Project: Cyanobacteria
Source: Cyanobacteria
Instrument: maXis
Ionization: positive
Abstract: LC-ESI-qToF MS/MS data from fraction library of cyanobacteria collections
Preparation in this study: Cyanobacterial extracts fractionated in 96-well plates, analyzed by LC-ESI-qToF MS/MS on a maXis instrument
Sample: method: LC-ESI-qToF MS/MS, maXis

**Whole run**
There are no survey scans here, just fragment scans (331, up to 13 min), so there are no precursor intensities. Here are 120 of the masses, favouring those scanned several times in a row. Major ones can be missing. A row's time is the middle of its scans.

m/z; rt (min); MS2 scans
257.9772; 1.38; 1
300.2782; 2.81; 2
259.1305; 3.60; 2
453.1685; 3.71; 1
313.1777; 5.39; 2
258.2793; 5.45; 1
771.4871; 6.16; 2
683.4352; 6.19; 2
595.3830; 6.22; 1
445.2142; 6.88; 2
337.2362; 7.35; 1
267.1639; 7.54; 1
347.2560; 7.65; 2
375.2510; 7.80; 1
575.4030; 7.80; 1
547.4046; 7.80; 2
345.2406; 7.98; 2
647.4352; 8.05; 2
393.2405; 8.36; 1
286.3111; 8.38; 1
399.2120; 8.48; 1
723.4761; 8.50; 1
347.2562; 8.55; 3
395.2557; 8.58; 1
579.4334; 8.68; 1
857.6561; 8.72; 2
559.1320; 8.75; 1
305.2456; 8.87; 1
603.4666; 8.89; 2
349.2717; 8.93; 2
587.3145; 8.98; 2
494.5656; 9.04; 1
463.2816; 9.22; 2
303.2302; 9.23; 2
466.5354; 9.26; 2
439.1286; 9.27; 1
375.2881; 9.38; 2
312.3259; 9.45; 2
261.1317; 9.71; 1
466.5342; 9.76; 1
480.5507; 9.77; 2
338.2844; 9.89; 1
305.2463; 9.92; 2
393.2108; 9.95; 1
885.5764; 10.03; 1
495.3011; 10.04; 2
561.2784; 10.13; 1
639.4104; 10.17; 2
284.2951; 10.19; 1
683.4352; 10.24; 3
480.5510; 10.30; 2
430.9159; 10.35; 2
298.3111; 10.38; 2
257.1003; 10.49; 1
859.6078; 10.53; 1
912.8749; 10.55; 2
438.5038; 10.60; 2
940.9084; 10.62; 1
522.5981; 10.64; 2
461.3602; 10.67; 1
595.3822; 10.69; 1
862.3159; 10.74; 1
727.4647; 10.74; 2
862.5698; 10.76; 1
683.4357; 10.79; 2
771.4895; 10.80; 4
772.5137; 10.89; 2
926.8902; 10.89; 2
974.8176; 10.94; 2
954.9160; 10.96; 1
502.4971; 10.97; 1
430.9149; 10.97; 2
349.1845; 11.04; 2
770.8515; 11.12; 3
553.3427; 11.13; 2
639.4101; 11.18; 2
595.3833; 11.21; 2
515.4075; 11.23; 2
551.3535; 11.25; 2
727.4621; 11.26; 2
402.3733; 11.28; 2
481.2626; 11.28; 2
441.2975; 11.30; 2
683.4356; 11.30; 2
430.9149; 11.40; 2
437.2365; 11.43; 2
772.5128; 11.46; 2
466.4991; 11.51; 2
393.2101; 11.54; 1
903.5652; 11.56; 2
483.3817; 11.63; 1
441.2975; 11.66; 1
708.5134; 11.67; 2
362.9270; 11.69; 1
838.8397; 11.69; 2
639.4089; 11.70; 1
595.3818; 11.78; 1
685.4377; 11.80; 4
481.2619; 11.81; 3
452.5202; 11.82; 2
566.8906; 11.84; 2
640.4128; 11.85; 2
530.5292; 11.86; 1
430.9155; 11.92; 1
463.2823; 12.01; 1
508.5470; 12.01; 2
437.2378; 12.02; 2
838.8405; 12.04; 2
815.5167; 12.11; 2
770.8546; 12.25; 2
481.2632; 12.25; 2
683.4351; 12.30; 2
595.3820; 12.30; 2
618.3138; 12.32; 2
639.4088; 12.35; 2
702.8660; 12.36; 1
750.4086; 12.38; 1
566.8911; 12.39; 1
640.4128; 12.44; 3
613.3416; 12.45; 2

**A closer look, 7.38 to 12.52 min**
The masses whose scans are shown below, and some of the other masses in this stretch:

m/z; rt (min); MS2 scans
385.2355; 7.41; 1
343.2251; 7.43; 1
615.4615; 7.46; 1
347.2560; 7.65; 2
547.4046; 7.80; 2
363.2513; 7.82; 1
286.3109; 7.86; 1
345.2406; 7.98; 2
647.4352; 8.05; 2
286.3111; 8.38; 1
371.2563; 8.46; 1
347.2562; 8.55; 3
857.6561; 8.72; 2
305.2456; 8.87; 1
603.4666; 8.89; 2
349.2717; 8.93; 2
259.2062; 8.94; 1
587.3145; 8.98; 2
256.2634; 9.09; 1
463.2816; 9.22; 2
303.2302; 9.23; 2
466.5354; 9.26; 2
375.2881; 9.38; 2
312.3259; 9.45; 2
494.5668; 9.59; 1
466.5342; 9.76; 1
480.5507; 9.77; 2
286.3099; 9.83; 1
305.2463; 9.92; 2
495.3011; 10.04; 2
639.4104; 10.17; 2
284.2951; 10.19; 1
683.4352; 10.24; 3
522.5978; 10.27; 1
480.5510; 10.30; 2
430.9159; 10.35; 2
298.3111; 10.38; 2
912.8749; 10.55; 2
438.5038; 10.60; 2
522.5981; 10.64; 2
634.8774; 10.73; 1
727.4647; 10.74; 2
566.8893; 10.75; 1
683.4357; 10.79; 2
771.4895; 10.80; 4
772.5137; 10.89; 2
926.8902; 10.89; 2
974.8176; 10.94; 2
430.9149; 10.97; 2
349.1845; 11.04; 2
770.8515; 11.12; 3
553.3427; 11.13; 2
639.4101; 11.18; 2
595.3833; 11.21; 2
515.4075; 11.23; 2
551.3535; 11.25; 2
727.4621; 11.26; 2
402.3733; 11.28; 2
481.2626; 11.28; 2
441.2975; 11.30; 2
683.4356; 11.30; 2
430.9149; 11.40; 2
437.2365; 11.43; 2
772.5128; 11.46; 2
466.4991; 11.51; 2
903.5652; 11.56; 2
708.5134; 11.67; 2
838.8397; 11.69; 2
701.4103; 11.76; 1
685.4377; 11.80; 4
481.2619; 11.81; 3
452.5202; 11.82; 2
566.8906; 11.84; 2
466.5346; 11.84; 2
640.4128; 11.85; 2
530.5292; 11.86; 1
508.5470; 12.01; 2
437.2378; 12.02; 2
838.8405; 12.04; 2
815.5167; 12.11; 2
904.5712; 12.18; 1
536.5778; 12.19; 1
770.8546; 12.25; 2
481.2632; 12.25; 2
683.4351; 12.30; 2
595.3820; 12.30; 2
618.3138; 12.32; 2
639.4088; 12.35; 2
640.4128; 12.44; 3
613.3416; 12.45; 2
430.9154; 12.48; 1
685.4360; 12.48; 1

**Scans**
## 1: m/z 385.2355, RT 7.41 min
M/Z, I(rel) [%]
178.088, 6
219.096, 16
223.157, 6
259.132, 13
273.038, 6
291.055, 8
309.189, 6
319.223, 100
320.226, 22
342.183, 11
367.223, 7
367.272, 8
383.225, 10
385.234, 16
Best ion formula, uncertain: C22H34NaO4+. A better scan would help confirm this.

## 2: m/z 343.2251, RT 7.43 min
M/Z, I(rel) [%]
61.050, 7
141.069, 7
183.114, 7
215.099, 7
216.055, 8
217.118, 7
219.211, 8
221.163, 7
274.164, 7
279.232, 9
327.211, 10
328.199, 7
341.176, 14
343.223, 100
Best ion formula, uncertain: C22H31O3+. A better scan would help confirm this.

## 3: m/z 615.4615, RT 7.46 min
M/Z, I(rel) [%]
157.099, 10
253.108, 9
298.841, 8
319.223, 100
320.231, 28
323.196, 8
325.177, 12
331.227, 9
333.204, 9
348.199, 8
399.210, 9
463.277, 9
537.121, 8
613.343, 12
Best ion formula, uncertain: C36H64NaO6+. A better scan would help confirm this.

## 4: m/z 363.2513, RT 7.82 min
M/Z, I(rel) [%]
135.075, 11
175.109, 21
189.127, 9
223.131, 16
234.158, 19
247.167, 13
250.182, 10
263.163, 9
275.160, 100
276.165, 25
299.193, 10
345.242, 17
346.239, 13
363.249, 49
Precursor loses H2O to 345.242. C20H36NaO4+; most likely C20H36O4 as [M+Na]+. No structure assigned. A better scan would help confirm this.

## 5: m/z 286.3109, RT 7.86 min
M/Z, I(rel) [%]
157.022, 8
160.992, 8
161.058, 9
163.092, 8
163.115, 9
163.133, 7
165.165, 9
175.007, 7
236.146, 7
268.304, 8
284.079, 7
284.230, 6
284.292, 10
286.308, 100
Composition C18H40NO+; not identified further. A better scan would help confirm this.

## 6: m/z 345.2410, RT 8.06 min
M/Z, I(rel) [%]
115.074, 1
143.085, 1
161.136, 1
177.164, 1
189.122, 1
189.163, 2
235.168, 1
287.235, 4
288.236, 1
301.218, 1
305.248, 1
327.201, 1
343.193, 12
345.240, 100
Best ion formula, uncertain: C22H33O3+. A better scan would help confirm this.

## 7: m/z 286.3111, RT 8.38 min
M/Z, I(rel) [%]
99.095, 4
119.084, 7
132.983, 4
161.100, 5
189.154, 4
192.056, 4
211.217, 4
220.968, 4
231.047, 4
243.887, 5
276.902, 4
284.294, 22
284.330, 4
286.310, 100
Best ion formula, uncertain: C18H40NO+.

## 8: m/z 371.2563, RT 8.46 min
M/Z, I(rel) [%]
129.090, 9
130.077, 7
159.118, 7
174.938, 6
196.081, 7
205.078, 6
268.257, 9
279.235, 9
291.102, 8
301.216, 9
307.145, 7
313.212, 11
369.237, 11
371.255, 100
Best ion formula, uncertain: C22H36NaO3+. Another ion of the same compound would help confirm this.

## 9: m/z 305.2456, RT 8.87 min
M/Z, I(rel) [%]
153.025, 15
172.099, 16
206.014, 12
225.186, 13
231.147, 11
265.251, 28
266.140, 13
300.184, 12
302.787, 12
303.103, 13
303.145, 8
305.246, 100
Best ion formula, uncertain: C20H33O2+. A better scan would help confirm this.

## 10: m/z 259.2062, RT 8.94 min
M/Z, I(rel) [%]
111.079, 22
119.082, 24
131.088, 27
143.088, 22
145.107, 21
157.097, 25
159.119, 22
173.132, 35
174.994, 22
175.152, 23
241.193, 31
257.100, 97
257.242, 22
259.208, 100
Best ion formula, uncertain: C18H27O+. Some main peaks are unassigned, so the spectrum may be mixed.

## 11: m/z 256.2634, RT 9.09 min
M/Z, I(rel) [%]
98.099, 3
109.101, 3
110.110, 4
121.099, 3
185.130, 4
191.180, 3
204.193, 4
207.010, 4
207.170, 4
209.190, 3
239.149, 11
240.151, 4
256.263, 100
Best ion formula, uncertain: C16H34NO+. A better scan would help confirm this.

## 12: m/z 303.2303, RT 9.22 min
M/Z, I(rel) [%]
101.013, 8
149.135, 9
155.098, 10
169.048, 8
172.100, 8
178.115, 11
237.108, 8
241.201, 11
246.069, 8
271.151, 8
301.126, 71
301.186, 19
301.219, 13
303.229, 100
Best ion formula, uncertain: C20H31O2+. A better scan would help confirm this.

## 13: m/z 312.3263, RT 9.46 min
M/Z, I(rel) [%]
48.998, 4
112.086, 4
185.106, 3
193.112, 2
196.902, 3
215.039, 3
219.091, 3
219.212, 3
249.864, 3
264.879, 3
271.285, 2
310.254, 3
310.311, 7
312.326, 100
Best ion formula, uncertain: C20H42NO+. A better scan would help confirm this.

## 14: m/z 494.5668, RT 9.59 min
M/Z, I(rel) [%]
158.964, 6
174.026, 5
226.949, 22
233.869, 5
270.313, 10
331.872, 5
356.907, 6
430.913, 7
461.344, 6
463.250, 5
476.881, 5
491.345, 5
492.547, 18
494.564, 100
Best ion formula, uncertain: C34H72N+.

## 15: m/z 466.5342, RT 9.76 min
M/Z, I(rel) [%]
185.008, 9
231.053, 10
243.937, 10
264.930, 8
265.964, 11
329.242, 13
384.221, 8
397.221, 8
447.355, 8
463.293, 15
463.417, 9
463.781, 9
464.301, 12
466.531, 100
Best ion formula, uncertain: C32H68N+. A better scan would help confirm this.

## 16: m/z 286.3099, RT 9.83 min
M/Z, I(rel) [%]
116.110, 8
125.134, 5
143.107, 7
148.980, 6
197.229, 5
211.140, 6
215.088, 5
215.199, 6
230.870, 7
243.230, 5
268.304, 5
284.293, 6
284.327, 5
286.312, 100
Best ion formula, uncertain: C18H40NO+. A better scan would help confirm this.

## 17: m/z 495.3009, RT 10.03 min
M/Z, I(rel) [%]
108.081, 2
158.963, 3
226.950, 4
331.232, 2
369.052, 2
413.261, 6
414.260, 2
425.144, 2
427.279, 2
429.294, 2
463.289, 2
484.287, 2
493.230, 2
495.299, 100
Composition C29H45NaO3P+; not identified further. Another ion of the same compound would help confirm this.

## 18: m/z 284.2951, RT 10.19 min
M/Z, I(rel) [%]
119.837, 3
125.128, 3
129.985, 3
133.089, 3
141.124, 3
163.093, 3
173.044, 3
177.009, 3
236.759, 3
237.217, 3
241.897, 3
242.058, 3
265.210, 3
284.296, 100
Best ion formula, uncertain: C18H38NO+.

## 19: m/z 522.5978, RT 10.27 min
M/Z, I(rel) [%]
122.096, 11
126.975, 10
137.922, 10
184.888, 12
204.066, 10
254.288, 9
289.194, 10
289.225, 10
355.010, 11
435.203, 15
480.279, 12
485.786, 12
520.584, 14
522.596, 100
Best ion formula, uncertain: C36H76N+. A better scan would help confirm this.

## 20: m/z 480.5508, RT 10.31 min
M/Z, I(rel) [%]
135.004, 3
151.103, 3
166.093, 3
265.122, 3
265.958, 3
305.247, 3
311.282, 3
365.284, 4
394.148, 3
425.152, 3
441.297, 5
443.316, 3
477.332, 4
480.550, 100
Best ion formula, uncertain: C33H70N+. A better scan would help confirm this.

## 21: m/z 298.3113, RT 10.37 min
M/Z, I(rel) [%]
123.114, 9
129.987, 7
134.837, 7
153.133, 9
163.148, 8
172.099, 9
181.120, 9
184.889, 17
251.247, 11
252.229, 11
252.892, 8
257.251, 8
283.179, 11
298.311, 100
Best ion formula, uncertain: C19H40NO+. A better scan would help confirm this.

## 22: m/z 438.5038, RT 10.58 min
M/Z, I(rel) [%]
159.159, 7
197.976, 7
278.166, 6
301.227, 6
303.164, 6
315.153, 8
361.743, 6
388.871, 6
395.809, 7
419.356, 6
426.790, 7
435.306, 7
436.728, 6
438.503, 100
Best ion formula, uncertain: C30H64N+. A better scan would help confirm this.

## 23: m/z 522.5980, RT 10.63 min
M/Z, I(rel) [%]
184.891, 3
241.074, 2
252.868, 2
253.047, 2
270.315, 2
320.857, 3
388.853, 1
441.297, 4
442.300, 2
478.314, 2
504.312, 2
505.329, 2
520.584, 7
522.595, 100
Best ion formula, uncertain: C36H76N+.

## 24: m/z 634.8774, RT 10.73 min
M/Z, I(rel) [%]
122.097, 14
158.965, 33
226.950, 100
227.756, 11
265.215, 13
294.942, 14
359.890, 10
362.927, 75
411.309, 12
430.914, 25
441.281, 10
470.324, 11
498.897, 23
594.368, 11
Likely salt cluster ion. A better scan would help confirm this.

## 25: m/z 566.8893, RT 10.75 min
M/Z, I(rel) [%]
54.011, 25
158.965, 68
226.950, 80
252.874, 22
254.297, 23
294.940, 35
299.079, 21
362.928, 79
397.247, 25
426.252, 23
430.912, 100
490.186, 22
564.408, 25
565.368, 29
Likely salt cluster ion. A better scan would help confirm this.

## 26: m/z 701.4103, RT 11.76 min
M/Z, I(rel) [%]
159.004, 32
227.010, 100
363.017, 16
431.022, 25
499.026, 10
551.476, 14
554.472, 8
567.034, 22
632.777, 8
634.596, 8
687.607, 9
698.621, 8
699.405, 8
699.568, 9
Best ion formula, uncertain: C42H63KO4P+. Another ion of the same compound would help confirm this.

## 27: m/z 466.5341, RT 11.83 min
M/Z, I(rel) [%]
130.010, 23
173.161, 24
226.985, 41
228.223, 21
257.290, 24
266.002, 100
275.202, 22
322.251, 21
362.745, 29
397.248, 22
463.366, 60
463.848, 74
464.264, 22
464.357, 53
Best ion formula, uncertain: C32H68N+. A better scan would help confirm this. Some main peaks are unassigned, so the spectrum may be mixed.

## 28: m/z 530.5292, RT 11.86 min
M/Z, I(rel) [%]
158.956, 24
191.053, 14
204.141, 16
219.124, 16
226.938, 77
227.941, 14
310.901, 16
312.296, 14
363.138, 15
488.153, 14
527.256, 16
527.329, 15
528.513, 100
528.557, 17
Best ion formula, uncertain: C34H69NNaO+. Another ion of the same compound would help confirm this.

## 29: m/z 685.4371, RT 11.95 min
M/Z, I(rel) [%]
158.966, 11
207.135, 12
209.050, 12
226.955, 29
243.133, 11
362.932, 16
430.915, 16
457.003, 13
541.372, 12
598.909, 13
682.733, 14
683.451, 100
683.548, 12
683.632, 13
Composition C42H63NaO4P+; not identified further. Another ion of the same compound would help confirm this.

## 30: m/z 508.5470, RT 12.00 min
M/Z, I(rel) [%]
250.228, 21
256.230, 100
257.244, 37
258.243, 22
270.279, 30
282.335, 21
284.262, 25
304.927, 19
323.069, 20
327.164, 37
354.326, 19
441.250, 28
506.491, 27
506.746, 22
Best ion formula, uncertain: C34H70NO+. A better scan would help confirm this.

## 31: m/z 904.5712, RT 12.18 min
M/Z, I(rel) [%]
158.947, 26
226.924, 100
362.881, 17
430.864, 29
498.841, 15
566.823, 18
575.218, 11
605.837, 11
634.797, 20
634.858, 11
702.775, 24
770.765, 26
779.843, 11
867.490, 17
Best ion formula, uncertain: C55H75N4O7+. The selected precursor is its M+1 isotope peak.

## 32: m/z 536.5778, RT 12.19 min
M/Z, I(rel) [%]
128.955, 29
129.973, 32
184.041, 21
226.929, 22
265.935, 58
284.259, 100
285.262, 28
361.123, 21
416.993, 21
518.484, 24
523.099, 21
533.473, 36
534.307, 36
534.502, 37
Best ion formula, uncertain: C36H74NO+. A better scan would help confirm this.

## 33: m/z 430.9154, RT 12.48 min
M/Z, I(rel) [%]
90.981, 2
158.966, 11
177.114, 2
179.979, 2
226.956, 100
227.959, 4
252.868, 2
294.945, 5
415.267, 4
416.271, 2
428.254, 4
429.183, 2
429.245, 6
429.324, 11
Likely salt cluster ion.

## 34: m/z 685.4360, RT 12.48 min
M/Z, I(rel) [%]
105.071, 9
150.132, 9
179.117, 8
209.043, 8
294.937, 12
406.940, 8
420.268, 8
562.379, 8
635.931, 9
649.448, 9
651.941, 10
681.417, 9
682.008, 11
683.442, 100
Best ion formula, uncertain: C42H63NaO4P+. Another ion of the same compound would help confirm this. Some main peaks are unassigned, so the spectrum may be mixed.

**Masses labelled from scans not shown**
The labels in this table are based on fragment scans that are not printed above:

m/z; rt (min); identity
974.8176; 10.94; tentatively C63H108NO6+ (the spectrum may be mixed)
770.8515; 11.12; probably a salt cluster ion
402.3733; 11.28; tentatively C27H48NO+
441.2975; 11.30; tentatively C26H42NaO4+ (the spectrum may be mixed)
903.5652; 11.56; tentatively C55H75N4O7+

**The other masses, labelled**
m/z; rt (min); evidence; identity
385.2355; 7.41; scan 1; tentatively C22H34NaO4+
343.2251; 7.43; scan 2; tentatively C22H31O3+
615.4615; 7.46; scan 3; tentatively C36H64NaO6+
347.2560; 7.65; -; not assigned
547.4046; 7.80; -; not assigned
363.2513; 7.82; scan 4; probably C20H36O4 [M+Na]+
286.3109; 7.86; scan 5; probably C18H40NO+
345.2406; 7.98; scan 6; tentatively C22H33O3+
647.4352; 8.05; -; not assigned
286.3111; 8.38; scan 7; tentatively C18H40NO+
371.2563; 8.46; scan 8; tentatively C22H36NaO3+
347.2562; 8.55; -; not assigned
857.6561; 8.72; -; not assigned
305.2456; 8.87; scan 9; tentatively C20H33O2+
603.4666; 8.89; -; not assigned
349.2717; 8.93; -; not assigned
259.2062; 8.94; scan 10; tentatively C18H27O+ (the spectrum may be mixed)
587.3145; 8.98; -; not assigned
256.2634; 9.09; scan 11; tentatively C16H34NO+
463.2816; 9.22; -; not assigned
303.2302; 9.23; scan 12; tentatively C20H31O2+
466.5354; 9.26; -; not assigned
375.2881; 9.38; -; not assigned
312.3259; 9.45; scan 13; tentatively C20H42NO+
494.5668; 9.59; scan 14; tentatively C34H72N+
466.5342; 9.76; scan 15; tentatively C32H68N+
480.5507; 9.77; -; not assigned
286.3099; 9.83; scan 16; tentatively C18H40NO+
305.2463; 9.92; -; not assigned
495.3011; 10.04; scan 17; probably C29H45NaO3P+
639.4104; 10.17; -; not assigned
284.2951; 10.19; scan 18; tentatively C18H38NO+
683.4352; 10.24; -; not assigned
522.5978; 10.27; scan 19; tentatively C36H76N+
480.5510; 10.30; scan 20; tentatively C33H70N+
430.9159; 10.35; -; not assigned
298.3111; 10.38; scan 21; tentatively C19H40NO+
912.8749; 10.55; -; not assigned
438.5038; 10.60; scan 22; tentatively C30H64N+
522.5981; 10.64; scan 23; tentatively C36H76N+
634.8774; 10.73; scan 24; probably a salt cluster ion
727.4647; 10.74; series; likely a PEG-type polymer or detergent, in a series 44.026 Da apart in neutral mass
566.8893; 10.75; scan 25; probably a salt cluster ion
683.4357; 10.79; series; likely a PEG-type polymer or detergent, in a series 44.026 Da apart in neutral mass
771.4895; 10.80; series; likely a PEG-type polymer or detergent, in a series 44.026 Da apart in neutral mass
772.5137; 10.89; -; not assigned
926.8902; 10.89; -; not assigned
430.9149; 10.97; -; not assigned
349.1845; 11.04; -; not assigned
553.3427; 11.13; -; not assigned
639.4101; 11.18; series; likely a PEG-type polymer or detergent, in a series 44.026 Da apart in neutral mass
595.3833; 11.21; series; likely a PEG-type polymer or detergent, in a series 44.026 Da apart in neutral mass
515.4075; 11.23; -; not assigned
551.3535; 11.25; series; likely a PEG-type polymer or detergent, in a series 44.026 Da apart in neutral mass
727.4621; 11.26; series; likely a PEG-type polymer or detergent, in a series 44.026 Da apart in neutral mass
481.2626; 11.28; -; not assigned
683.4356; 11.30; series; likely a PEG-type polymer or detergent, in a series 44.026 Da apart in neutral mass
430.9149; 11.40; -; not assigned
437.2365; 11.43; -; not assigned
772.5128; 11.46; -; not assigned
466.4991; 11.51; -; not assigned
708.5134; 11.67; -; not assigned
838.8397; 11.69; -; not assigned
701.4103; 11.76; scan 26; tentatively C42H63KO4P+
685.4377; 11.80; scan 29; probably C42H63NaO4P+
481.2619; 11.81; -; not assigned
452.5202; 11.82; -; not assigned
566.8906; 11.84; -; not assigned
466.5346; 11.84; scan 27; tentatively C32H68N+ (the spectrum may be mixed)
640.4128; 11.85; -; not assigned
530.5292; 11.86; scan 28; tentatively C34H69NNaO+
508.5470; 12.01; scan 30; tentatively C34H70NO+
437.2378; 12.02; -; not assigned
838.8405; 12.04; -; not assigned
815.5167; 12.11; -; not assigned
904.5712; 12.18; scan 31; perhaps an isotope peak of C55H75N4O7+
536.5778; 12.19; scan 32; tentatively C36H74NO+
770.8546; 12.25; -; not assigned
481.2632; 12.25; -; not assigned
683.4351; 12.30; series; likely a PEG-type polymer or detergent, in a series 44.026 Da apart in neutral mass
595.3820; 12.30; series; likely a PEG-type polymer or detergent, in a series 44.026 Da apart in neutral mass
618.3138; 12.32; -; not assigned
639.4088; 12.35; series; likely a PEG-type polymer or detergent, in a series 44.026 Da apart in neutral mass
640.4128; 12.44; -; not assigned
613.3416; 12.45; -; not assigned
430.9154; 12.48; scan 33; probably a salt cluster ion
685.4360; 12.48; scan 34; tentatively C42H63NaO4P+ (the spectrum may be mixed)